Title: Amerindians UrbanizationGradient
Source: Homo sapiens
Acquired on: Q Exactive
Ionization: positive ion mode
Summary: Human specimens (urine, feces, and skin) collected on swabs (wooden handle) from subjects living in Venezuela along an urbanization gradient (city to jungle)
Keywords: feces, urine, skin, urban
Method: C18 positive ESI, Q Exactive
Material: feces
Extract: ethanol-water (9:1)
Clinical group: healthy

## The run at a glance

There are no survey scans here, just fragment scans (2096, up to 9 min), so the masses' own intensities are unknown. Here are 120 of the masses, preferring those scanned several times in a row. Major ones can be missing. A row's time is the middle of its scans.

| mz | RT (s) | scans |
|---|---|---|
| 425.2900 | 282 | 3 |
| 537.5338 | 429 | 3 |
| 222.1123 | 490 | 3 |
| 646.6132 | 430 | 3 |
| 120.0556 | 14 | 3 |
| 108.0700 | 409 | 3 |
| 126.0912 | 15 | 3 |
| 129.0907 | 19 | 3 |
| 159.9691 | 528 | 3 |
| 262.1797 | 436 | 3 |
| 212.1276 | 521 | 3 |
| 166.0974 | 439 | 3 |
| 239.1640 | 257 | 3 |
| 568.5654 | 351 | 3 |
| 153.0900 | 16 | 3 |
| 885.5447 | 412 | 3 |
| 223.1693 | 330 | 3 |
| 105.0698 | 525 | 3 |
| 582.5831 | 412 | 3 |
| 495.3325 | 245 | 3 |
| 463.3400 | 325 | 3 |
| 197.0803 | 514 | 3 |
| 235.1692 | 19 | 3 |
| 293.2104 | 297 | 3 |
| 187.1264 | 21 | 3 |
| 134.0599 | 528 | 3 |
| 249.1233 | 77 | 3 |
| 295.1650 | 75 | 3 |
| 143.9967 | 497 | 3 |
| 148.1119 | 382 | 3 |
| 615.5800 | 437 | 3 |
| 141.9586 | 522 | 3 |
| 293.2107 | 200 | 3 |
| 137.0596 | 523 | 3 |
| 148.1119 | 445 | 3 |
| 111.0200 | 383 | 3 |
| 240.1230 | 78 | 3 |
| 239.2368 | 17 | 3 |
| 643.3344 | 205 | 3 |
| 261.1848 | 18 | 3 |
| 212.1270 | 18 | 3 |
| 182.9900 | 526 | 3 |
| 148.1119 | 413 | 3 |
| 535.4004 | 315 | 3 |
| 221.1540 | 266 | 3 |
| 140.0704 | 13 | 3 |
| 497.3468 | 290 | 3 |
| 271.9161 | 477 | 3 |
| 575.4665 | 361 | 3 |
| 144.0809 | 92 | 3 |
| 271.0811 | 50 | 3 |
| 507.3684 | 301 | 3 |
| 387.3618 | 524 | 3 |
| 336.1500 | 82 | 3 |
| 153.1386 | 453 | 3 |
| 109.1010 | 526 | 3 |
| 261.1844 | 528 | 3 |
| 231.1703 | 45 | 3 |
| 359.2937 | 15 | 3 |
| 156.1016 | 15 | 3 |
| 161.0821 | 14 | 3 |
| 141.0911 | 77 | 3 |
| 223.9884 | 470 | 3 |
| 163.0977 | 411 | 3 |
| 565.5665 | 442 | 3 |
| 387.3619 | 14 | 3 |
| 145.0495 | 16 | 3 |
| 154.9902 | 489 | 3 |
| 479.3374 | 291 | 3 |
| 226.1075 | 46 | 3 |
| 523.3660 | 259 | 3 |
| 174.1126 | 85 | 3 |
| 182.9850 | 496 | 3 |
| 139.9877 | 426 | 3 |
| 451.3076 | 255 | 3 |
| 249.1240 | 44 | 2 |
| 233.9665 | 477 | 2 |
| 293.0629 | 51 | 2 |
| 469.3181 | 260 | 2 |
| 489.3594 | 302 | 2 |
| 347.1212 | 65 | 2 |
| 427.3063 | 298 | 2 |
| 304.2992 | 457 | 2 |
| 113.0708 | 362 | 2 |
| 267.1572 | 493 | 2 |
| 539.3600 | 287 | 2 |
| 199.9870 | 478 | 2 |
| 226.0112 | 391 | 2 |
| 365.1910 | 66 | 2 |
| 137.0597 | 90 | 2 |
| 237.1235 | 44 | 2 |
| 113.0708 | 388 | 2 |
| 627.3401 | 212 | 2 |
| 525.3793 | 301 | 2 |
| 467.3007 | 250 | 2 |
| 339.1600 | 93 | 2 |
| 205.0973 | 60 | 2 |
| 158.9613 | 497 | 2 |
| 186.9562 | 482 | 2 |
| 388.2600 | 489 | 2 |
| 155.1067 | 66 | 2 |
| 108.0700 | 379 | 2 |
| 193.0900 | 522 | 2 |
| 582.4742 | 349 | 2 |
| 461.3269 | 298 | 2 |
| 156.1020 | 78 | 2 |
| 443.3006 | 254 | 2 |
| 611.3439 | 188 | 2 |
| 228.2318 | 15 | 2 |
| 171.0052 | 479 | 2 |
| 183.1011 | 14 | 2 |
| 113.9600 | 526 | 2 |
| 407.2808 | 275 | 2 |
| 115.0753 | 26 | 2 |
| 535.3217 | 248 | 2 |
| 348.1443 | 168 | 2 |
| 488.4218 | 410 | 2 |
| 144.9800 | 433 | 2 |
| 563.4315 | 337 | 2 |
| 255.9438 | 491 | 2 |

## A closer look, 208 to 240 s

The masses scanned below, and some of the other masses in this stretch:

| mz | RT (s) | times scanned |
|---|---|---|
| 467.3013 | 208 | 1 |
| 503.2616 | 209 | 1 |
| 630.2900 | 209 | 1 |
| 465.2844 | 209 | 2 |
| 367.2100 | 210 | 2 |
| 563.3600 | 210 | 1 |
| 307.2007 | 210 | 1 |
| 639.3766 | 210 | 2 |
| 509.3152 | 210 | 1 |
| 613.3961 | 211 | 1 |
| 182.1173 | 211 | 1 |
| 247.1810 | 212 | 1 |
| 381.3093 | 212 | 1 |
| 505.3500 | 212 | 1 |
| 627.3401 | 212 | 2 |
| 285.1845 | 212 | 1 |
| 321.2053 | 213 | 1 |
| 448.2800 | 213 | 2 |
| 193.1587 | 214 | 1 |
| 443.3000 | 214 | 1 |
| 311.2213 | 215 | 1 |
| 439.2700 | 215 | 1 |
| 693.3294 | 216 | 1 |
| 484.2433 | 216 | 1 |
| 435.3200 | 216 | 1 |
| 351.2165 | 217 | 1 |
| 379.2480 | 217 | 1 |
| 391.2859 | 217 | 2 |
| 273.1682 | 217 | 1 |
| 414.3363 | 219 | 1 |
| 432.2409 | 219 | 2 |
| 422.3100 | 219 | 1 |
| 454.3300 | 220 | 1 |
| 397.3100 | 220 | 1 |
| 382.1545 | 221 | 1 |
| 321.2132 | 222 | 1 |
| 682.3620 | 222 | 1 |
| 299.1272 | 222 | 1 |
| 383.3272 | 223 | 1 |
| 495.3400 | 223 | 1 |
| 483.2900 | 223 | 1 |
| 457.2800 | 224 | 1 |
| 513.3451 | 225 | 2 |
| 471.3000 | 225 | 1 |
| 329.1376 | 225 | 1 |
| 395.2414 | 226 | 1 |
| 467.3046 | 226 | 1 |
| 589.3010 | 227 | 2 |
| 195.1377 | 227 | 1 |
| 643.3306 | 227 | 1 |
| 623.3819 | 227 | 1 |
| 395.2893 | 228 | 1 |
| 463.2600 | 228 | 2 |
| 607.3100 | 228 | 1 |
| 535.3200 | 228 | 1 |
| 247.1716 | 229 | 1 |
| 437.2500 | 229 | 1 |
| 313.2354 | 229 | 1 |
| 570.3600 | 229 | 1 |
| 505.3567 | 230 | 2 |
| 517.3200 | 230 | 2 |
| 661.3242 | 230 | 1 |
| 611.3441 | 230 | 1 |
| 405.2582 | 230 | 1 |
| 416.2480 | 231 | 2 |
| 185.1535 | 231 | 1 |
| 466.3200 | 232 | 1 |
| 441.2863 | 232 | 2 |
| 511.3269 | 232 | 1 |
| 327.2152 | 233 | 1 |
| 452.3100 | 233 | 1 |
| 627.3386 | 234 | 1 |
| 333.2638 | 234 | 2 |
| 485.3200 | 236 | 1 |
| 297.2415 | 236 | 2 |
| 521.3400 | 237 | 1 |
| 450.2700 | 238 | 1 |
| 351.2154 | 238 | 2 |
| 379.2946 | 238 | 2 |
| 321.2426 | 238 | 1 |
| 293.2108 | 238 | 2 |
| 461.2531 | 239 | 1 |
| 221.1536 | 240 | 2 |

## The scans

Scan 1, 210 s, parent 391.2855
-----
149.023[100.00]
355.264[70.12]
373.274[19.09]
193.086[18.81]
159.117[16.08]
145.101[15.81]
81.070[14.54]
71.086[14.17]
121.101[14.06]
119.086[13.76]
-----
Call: Ion formula C24H39O4+; adduct and structure open. (p = 1.00).
Peaks:
- 71.086 C5H11+
- 81.070 C6H9+
- 119.086 C9H11+
- 145.101 C11H13+
- 149.023 C8H5O3+
- 159.117 C12H15+
- 193.086 C11H13O3+
- 355.264 C24H35O2+
- 373.274 C24H37O3+

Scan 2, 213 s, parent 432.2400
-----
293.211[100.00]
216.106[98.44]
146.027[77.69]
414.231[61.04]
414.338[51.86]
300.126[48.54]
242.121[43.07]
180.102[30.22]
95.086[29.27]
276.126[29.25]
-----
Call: Tentative composition C21H38NO6S+. A better scan would help confirm this. (p = 0.69).
Peaks:
- 95.086 C7H11+
- 146.027 C5H8NO2S+
- 180.102 C10H14NO2+
- 216.106 C10H18NO2S+
- 242.121 C12H20NO2S+
- 276.126 C12H22NO4S+
- 293.211 C18H29O3+
- 300.126 C14H22NO4S+
- 414.231 C21H36NO5S+

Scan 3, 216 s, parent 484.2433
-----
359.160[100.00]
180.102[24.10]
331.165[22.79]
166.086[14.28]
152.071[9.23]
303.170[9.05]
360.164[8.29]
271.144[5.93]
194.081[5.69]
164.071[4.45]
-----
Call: Ion C26H34N3O6+, likely [M+H]+ of C26H33N3O6; structure open. (p = 0.92). Likely class: Tetrapyrroles and derivatives.
Peaks:
- 152.071 C8H10NO2+
- 164.071 C9H10NO2+
- 166.086 C9H12NO2+
- 180.102 C10H14NO2+
- 194.081 C10H12NO3+
- 271.144 C16H19N2O2+
- 303.170 C17H23N2O3+
- 331.165 C18H23N2O4+
- 359.160 C19H23N2O5+

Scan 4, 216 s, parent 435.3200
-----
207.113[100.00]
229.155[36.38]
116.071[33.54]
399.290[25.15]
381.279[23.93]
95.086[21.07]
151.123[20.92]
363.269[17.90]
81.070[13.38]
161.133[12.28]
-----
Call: Candidate ion formulas, none certain: C25H43N2O4+, score 0.12. By mass alone: 161.133 C12H17+, 151.123 C9H15N2+, 116.071 C5H10NO2+, 95.086 C7H11+, 81.070 C6H9+.

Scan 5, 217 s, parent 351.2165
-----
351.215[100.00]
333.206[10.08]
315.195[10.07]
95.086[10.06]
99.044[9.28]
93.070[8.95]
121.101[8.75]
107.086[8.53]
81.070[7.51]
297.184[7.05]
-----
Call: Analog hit: FA 18:2;O3 | [M+H-2H2O]+ | delta +58.0055 | +C2H2O2. Ion formula C20H31O5+. The scaffold is a hypothesis.
Peaks:
- 81.070 C6H9+
- 93.070 C7H9+
- 95.086 C7H11+
- 107.086 C8H11+
- 297.184 C20H25O2+
- 315.195 C20H27O3+
- 333.206 C20H29O4+
- 351.215 precursor

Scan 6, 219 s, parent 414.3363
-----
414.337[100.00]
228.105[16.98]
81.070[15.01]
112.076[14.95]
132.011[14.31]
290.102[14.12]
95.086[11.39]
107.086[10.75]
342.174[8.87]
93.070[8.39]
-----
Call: Tentative composition C27H44NO2+. (p = 0.53).
Peaks:
- 81.070 C6H9+
- 93.070 C7H9+
- 95.086 C7H11+
- 107.086 C8H11+
- 112.076 C6H10NO+
- 414.337 precursor

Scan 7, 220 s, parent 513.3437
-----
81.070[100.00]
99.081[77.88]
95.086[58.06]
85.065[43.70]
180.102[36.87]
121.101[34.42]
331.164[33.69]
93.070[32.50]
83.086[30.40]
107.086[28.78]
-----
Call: Ion C28H49O8+, likely [M+H]+ of C28H48O8; structure open. (p = 0.77).
Peaks:
- 81.070 C6H9+
- 83.086 C6H11+
- 85.065 C5H9O+
- 93.070 C7H9+
- 95.086 C7H11+
- 99.081 C6H11O+
- 107.086 C8H11+

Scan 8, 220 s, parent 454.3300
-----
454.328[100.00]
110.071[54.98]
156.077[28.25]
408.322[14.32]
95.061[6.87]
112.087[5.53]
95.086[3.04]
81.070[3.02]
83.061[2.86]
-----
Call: Candidate ion formulas, none certain: C24H44N3O5+, score 0.16. By mass alone: 95.086 C7H11+, 95.061 C5H7N2+, 83.061 C4H7N2+, 81.070 C6H9+.

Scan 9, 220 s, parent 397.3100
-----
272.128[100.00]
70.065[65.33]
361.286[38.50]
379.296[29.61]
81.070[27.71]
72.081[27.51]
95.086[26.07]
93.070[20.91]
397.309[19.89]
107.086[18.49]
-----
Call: By mass alone: 107.086 C8H11+, 95.086 C7H11+, 93.070 C7H9+, 81.070 C6H9+, 72.081 C4H10N+, 70.065 C4H8N+.

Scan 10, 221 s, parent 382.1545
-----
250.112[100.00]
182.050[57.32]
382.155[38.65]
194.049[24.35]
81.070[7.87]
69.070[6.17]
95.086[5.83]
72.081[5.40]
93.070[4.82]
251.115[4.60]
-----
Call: Likely CSc1nc(NCC=C(C)C)c2ncn(C3OC(CO)C(O)C3O)c2n1 (C16H23N5O4S, [M+H]+). (p = 0.71). Likely class: Purine nucleosides.
Candidates for C16H23N5O4S [M+H]+, with the chance of each:
- CSc1nc(NCC=C(C)C)c2ncn(C3OC(CO)C(O)C3O)c2n1 0.71
- something else 0.29
Peaks:
- 69.070 C5H9+
- 72.081 C4H10N+
- 81.070 C6H9+
- 93.070 C7H9+
- 95.086 C7H11+
- 250.112 C11H16N5S+
- 382.155 precursor

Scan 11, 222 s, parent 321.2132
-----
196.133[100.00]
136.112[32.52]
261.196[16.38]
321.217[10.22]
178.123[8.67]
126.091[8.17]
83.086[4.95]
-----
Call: Candidate ion formulas, none certain: C13H29N4O5+, score 0.10. By mass alone: 136.112 C9H14N+.

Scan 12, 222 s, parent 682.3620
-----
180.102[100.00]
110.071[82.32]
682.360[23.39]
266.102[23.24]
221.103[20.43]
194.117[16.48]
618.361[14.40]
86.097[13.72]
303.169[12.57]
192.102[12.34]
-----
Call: By mass alone: 86.097 C5H12N+.

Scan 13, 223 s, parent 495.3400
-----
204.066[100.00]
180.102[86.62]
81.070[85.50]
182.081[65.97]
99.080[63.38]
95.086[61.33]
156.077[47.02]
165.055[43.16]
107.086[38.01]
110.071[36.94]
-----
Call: By mass alone: 107.086 C8H11+, 95.086 C7H11+, 81.070 C6H9+.

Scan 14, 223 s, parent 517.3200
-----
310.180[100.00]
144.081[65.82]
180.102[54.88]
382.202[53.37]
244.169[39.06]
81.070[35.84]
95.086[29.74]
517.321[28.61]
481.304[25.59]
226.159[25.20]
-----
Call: By mass alone: 144.081 C10H10N+, 95.086 C7H11+, 81.070 C6H9+.

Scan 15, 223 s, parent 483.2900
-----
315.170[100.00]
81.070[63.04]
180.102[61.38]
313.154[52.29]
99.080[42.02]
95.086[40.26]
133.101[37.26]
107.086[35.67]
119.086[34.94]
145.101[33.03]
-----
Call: By mass alone: 145.101 C11H13+, 133.101 C10H13+, 119.086 C9H11+, 107.086 C8H11+, 95.086 C7H11+, 81.070 C6H9+.

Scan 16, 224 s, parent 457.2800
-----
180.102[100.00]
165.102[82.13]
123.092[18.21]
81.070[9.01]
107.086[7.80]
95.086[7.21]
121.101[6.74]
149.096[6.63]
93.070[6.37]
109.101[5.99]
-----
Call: Tentative composition C25H37N4O4+. (p = 0.51).
Peaks:
- 81.070 C6H9+
- 93.070 C7H9+
- 95.086 C7H11+
- 107.086 C8H11+
- 109.101 C8H13+
- 123.092 C7H11N2+
- 149.096 C10H13O+
- 165.102 C9H13N2O+
- 180.102 C10H14NO2+

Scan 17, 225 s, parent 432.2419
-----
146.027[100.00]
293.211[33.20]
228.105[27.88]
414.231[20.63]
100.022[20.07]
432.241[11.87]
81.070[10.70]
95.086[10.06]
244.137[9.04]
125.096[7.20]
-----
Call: Ion C21H38NO6S+, likely [M+H]+ of C21H37NO6S; structure open. (p = 0.77).
Peaks:
- 81.070 C6H9+
- 95.086 C7H11+
- 100.022 C4H6NS+
- 125.096 C8H13O+
- 146.027 C5H8NO2S+
- 228.105 C11H18NO2S+
- 244.137 C12H22NO2S+
- 293.211 C18H29O3+
- 414.231 C21H36NO5S+
- 432.241 precursor

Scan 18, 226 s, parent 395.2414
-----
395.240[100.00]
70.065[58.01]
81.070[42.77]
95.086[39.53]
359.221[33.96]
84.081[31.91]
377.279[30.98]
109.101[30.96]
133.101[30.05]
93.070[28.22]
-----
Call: Neutral losses: 2 H2O to 359.221. By mass alone: 133.101 C10H13+, 109.101 C8H13+, 95.086 C7H11+, 93.070 C7H9+, 84.081 C5H10N+, 81.070 C6H9+, 70.065 C4H8N+.

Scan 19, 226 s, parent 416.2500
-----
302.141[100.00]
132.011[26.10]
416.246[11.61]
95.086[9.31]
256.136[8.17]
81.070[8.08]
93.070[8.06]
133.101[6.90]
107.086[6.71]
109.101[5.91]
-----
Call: By mass alone: 133.101 C10H13+, 109.101 C8H13+, 107.086 C8H11+, 95.086 C7H11+, 93.070 C7H9+, 81.070 C6H9+.

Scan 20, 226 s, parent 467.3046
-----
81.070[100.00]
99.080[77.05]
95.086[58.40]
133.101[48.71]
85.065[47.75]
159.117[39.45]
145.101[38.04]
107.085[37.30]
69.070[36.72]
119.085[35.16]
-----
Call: Tentative composition C26H43O7+. (p = 0.81).
Peaks:
- 69.070 C5H9+
- 81.070 C6H9+
- 85.065 C5H9O+
- 95.086 C7H11+
- 99.080 C6H11O+
- 107.085 C8H11+
- 119.085 C9H11+
- 133.101 C10H13+
- 145.101 C11H13+
- 159.117 C12H15+

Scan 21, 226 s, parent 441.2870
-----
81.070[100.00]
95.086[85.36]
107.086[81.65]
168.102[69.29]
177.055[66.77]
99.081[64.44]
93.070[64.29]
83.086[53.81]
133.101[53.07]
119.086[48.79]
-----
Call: Tentative composition C24H41O7+. Another ion of the same compound would help confirm this. (p = 0.50).
Peaks:
- 81.070 C6H9+
- 83.086 C6H11+
- 93.070 C7H9+
- 95.086 C7H11+
- 99.081 C6H11O+
- 107.086 C8H11+
- 119.086 C9H11+
- 133.101 C10H13+
- 177.055 C10H9O3+

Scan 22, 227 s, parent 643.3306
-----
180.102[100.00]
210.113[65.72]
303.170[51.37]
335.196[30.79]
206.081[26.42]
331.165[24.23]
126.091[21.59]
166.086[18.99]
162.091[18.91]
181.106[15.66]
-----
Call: Not annotated.

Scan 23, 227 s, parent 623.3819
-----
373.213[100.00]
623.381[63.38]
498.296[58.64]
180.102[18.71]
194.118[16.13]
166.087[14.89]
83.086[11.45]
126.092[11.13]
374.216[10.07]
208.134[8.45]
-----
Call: Ion C35H51N4O6+, likely [M+H]+ of C35H50N4O6; structure open. (p = 0.70).
Peaks:
- 83.086 C6H11+
- 126.092 C7H12NO+
- 166.087 C9H12NO2+
- 180.102 C10H14NO2+
- 194.118 C11H16NO2+
- 208.134 C12H18NO2+
- 373.213 C21H29N2O4+
- 498.296 C28H40N3O5+
- 623.381 precursor

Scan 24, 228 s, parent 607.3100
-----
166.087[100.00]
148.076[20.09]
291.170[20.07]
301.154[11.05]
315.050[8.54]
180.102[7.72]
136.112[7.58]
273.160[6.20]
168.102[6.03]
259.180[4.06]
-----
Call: Tentative composition C33H43N4O7+. (p = 0.83).
Peaks:
- 136.112 C9H14N+
- 148.076 C9H10NO+
- 166.087 C9H12NO2+
- 168.102 C9H14NO2+
- 180.102 C10H14NO2+
- 259.180 C16H23N2O+
- 273.160 C16H21N2O2+
- 291.170 C16H23N2O3+
- 301.154 C17H21N2O3+

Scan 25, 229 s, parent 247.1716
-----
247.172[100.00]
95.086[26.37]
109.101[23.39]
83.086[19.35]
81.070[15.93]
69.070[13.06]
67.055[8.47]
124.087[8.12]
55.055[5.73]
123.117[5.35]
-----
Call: Candidate ion formulas, none certain: C13H27O2S+, score 0.83. Top candidate: [M+H]+ of C13H26O2S. Under C13H27O2S+: assigned product ions: 123.117 C9H15+, 109.101 C8H13+, 95.086 C7H11+, 83.086 C6H11+, 81.070 C6H9+, 69.070 C5H9+, 67.055 C5H7+, 55.055 C4H7+.

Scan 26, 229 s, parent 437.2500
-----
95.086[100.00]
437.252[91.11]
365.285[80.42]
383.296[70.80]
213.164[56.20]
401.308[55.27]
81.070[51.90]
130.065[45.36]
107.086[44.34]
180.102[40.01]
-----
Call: By mass alone: 130.065 C9H8N+, 107.086 C8H11+, 95.086 C7H11+, 81.070 C6H9+.

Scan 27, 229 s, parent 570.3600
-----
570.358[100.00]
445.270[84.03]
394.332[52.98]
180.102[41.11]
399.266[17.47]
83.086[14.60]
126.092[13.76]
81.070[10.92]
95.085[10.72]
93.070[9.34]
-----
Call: Neutral losses: C6H8O6 to 394.332. By mass alone: 95.085 C7H11+, 93.070 C7H9+, 83.086 C6H11+, 81.070 C6H9+.

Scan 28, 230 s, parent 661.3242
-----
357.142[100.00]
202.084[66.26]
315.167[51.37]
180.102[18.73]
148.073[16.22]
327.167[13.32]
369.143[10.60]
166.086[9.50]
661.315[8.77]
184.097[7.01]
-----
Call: Ion C34H46N4NaO8+, likely [M+Na]+ of C34H46N4O8; structure open. (p = 0.77).
Peaks:
- 148.073 C7H11NNaO+
- 166.086 C9H12NO2+
- 180.102 C10H14NO2+
- 184.097 C9H14NO3+
- 202.084 C10H13NNaO2+
- 661.315 precursor

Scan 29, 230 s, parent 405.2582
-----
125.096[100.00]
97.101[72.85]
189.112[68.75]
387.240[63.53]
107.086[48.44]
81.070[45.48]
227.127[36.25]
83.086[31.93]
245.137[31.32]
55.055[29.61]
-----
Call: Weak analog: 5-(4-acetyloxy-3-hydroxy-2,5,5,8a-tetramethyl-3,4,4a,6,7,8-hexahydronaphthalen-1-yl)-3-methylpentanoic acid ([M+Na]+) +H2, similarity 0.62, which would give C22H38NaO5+. Candidate ion formulas, none certain: C19H37N2O7+, score 0.21. By mass alone: 107.086 C8H11+, 97.101 C7H13+, 83.086 C6H11+, 81.070 C6H9+, 55.055 C4H7+.

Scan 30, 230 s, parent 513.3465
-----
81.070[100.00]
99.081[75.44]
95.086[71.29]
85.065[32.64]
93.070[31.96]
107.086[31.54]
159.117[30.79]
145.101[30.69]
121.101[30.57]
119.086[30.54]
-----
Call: Ion C28H49O8+, likely [M+H]+ of C28H48O8; structure open. (p = 0.77).
Peaks:
- 81.070 C6H9+
- 85.065 C5H9O+
- 93.070 C7H9+
- 95.086 C7H11+
- 99.081 C6H11O+
- 107.086 C8H11+
- 119.086 C9H11+
- 145.101 C11H13+
- 159.117 C12H15+

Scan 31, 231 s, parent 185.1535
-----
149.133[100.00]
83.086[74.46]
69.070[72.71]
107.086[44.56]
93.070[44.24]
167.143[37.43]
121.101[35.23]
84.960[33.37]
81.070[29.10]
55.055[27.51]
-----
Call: [M+H]+ of C11H20O2; probably delta-Undecalactone, CCCCCCC1CCCC(=O)O1 or a near isomer. (p = 0.80).
Candidates, with the chance of each:
- delta-Undecalactone, CCCCCCC1CCCC(=O)O1 as [M+H]+ 0.16
- 11-hydroxyundecanoic acid, O=C(O)CCCCCCCCCCO as [M+H-H2O]+ 0.06
- CCCCCCC1(C)CCC(=O)O1 as [M+H]+ 0.04
- something else 0.74
Peaks:
- 55.055 C4H7+
- 69.070 C5H9+
- 81.070 C6H9+
- 83.086 C6H11+
- 93.070 C7H9+
- 107.086 C8H11+
- 149.133 C11H17+
- 167.143 C11H19O+

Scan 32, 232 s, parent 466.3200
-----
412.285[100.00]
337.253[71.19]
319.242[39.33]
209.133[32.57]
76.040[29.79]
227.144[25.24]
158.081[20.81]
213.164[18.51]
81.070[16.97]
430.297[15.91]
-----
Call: [M+H]+ of C26H43NO6; best candidate, uncertain: glycocholic acid, CC(CCC(=O)NCC(=O)O)C1CCC2C3C(O)CC4CC(O)CCC4(C)C3CC(O)C12C. (p = 0.55). Likely class: Steroids and steroid derivatives.
Candidates for C26H43NO6 [M+H]+, with the chance of each:
- glycocholic acid, CC(CCC(=O)NCC(=O)O)C1CCC2C3C(O)CC4CC(O)CCC4(C)C3CC(O)C12C 0.55
- CC(CCC(=O)NCC(=O)O)C1CCC2C3(O)CCC4CC(O)CCC4(C)C3CC(O)C12C 0.07
- glycohyocholic acid, CC(CCC(=O)NCC(=O)O)C1CCC2C3C(O)C(O)C4CC(O)CCC4(C)C3CCC12C 0.06
- something else 0.32
Peaks:
- 76.040 C2H6NO2+
- 81.070 C6H9+
- 158.081 C7H12NO3+
- 209.133 C16H17+
- 213.164 C16H21+
- 227.144 C16H19O+
- 319.242 C24H31+
- 337.253 C24H33O+
- 412.285 C26H38NO3+
- 430.297 C26H40NO4+

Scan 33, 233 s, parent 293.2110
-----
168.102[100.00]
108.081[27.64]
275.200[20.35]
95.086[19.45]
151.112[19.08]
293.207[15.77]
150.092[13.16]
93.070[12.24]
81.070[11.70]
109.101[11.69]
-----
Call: Ion formula C18H29O3+; adduct and structure open.

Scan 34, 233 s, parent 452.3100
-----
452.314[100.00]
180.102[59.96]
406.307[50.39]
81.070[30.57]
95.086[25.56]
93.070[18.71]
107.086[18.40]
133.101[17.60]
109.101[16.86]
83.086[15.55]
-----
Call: Ion C24H42N3O5+, likely [M+H]+ of C24H41N3O5; structure open. A better scan would help confirm this. (p = 0.73).
Candidates for C24H41N3O5 [M+H]+, with the chance of each:
- O=C(O)CCCCCCCCCCCCCCCCC(=O)NC(Cc1cnc[nH]1)C(=O)O (in silico) 0.13
- something else 0.87
Peaks:
- 81.070 C6H9+
- 83.086 C6H11+
- 93.070 C7H9+
- 95.086 C7H11+
- 107.086 C8H11+
- 109.101 C8H13+
- 133.101 C10H13+
- 180.102 C10H14NO2+
- 406.307 C23H40N3O3+
- 452.314 precursor

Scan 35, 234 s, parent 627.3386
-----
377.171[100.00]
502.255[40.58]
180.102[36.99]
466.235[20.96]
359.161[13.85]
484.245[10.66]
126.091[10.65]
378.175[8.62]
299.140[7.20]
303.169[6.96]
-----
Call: Tentative composition C33H47N4O8+. (p = 0.63).
Peaks:
- 126.091 C7H12NO+
- 180.102 C10H14NO2+
- 299.140 C17H19N2O3+
- 303.169 C17H23N2O3+
- 359.161 C19H23N2O5+
- 377.171 C19H25N2O6+
- 502.255 C26H36N3O7+

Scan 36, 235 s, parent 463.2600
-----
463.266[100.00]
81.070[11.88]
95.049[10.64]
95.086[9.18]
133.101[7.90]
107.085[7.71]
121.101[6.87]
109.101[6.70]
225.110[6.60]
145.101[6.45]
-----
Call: By mass alone: 145.101 C11H13+, 133.101 C10H13+, 109.101 C8H13+, 107.085 C8H11+, 95.086 C7H11+, 81.070 C6H9+.

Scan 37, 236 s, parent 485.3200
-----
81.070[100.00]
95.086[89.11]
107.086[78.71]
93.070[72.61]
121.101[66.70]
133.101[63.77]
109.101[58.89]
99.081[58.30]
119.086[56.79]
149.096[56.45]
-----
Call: Candidate ion formulas, none certain: C25H45N2O7+, score 0.11. By mass alone: 133.101 C10H13+, 119.086 C9H11+, 109.101 C8H13+, 107.086 C8H11+, 95.086 C7H11+, 93.070 C7H9+, 81.070 C6H9+.

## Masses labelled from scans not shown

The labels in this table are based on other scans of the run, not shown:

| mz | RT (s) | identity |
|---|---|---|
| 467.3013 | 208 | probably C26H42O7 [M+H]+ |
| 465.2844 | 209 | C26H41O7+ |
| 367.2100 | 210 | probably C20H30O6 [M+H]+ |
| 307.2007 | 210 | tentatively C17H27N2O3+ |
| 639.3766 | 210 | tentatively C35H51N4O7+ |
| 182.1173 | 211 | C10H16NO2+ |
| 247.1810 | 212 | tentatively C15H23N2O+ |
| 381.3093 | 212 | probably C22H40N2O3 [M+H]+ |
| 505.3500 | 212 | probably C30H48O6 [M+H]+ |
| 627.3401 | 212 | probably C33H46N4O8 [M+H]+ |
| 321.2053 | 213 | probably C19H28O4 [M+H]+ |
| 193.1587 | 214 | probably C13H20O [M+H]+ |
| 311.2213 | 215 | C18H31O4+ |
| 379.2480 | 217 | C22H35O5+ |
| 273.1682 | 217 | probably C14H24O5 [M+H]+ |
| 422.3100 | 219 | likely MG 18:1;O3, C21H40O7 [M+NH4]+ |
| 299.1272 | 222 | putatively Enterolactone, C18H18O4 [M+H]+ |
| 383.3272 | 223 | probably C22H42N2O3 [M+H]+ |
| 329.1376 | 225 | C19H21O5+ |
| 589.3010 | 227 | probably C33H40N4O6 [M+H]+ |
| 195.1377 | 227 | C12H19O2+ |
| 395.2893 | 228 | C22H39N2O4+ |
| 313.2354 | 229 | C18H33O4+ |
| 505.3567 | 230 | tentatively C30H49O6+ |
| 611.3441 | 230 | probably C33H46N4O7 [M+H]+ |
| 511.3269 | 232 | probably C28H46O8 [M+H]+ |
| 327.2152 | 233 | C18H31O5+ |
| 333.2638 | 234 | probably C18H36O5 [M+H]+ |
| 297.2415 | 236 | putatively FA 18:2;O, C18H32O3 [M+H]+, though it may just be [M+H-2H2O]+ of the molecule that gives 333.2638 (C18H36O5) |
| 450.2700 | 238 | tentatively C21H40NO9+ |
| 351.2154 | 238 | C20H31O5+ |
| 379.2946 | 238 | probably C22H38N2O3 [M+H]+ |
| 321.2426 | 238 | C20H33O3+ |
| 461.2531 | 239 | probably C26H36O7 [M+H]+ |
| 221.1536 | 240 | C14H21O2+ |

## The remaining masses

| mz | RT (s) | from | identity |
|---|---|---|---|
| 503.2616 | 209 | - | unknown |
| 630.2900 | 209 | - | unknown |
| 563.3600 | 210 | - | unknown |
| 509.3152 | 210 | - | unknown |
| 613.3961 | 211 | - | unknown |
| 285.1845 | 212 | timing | probably [M+H-2H2O]+ of the molecule that gives 321.2053 (C19H28O4) |
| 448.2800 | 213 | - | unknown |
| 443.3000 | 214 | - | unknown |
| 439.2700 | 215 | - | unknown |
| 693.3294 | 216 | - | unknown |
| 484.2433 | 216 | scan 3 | probably C26H33N3O6 [M+H]+ |
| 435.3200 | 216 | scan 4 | unknown |
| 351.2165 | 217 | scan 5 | C20H31O5+ |
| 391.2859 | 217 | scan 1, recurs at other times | C24H39O4+ (perhaps background, or a peak's tail) |
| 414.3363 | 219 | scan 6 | tentatively C27H44NO2+ |
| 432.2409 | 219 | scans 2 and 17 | probably C21H37NO6S [M+H]+ |
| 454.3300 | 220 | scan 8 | unknown |
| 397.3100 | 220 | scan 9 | unknown |
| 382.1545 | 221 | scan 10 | likely CSc1nc(NCC=C(C)C)c2ncn(C3OC(CO)C(O)C3O)c2n1, C16H23N5O4S [M+H]+ |
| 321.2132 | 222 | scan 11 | unknown |
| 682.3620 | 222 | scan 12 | unknown |
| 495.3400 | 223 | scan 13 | unknown |
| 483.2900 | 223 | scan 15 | unknown |
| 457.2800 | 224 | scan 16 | tentatively C25H37N4O4+ |
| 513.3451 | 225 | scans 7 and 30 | probably C28H48O8 [M+H]+ |
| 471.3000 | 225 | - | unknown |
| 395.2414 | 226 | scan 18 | unknown |
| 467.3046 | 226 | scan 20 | tentatively C26H43O7+ |
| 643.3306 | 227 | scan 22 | unknown |
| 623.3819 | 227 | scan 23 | probably C35H50N4O6 [M+H]+ |
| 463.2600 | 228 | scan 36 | unknown |
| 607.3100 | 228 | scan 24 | tentatively C33H43N4O7+ |
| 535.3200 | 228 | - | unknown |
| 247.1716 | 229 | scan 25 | unknown |
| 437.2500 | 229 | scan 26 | unknown |
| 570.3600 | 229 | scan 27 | unknown |
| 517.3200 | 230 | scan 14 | unknown |
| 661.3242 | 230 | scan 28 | probably C34H46N4O8 [M+Na]+ |
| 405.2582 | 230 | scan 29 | unknown |
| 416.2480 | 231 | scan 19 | unknown |
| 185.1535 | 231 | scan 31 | likely delta-Undecalactone or an isomer, C11H20O2 [M+H]+ |
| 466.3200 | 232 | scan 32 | tentatively glycocholic acid, C26H43NO6 [M+H]+ |
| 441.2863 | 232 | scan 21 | tentatively C24H41O7+ |
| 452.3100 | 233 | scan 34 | probably C24H41N3O5 [M+H]+ |
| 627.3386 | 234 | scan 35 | tentatively C33H47N4O8+ |
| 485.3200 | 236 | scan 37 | unknown |
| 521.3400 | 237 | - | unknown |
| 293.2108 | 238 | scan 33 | probably C18H29O3+ |

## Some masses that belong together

- At 213 s, 2 masses probably come from one molecule, C19H28O4: 321.2053 [M+H]+ and 285.1845 [M+H-2H2O]+.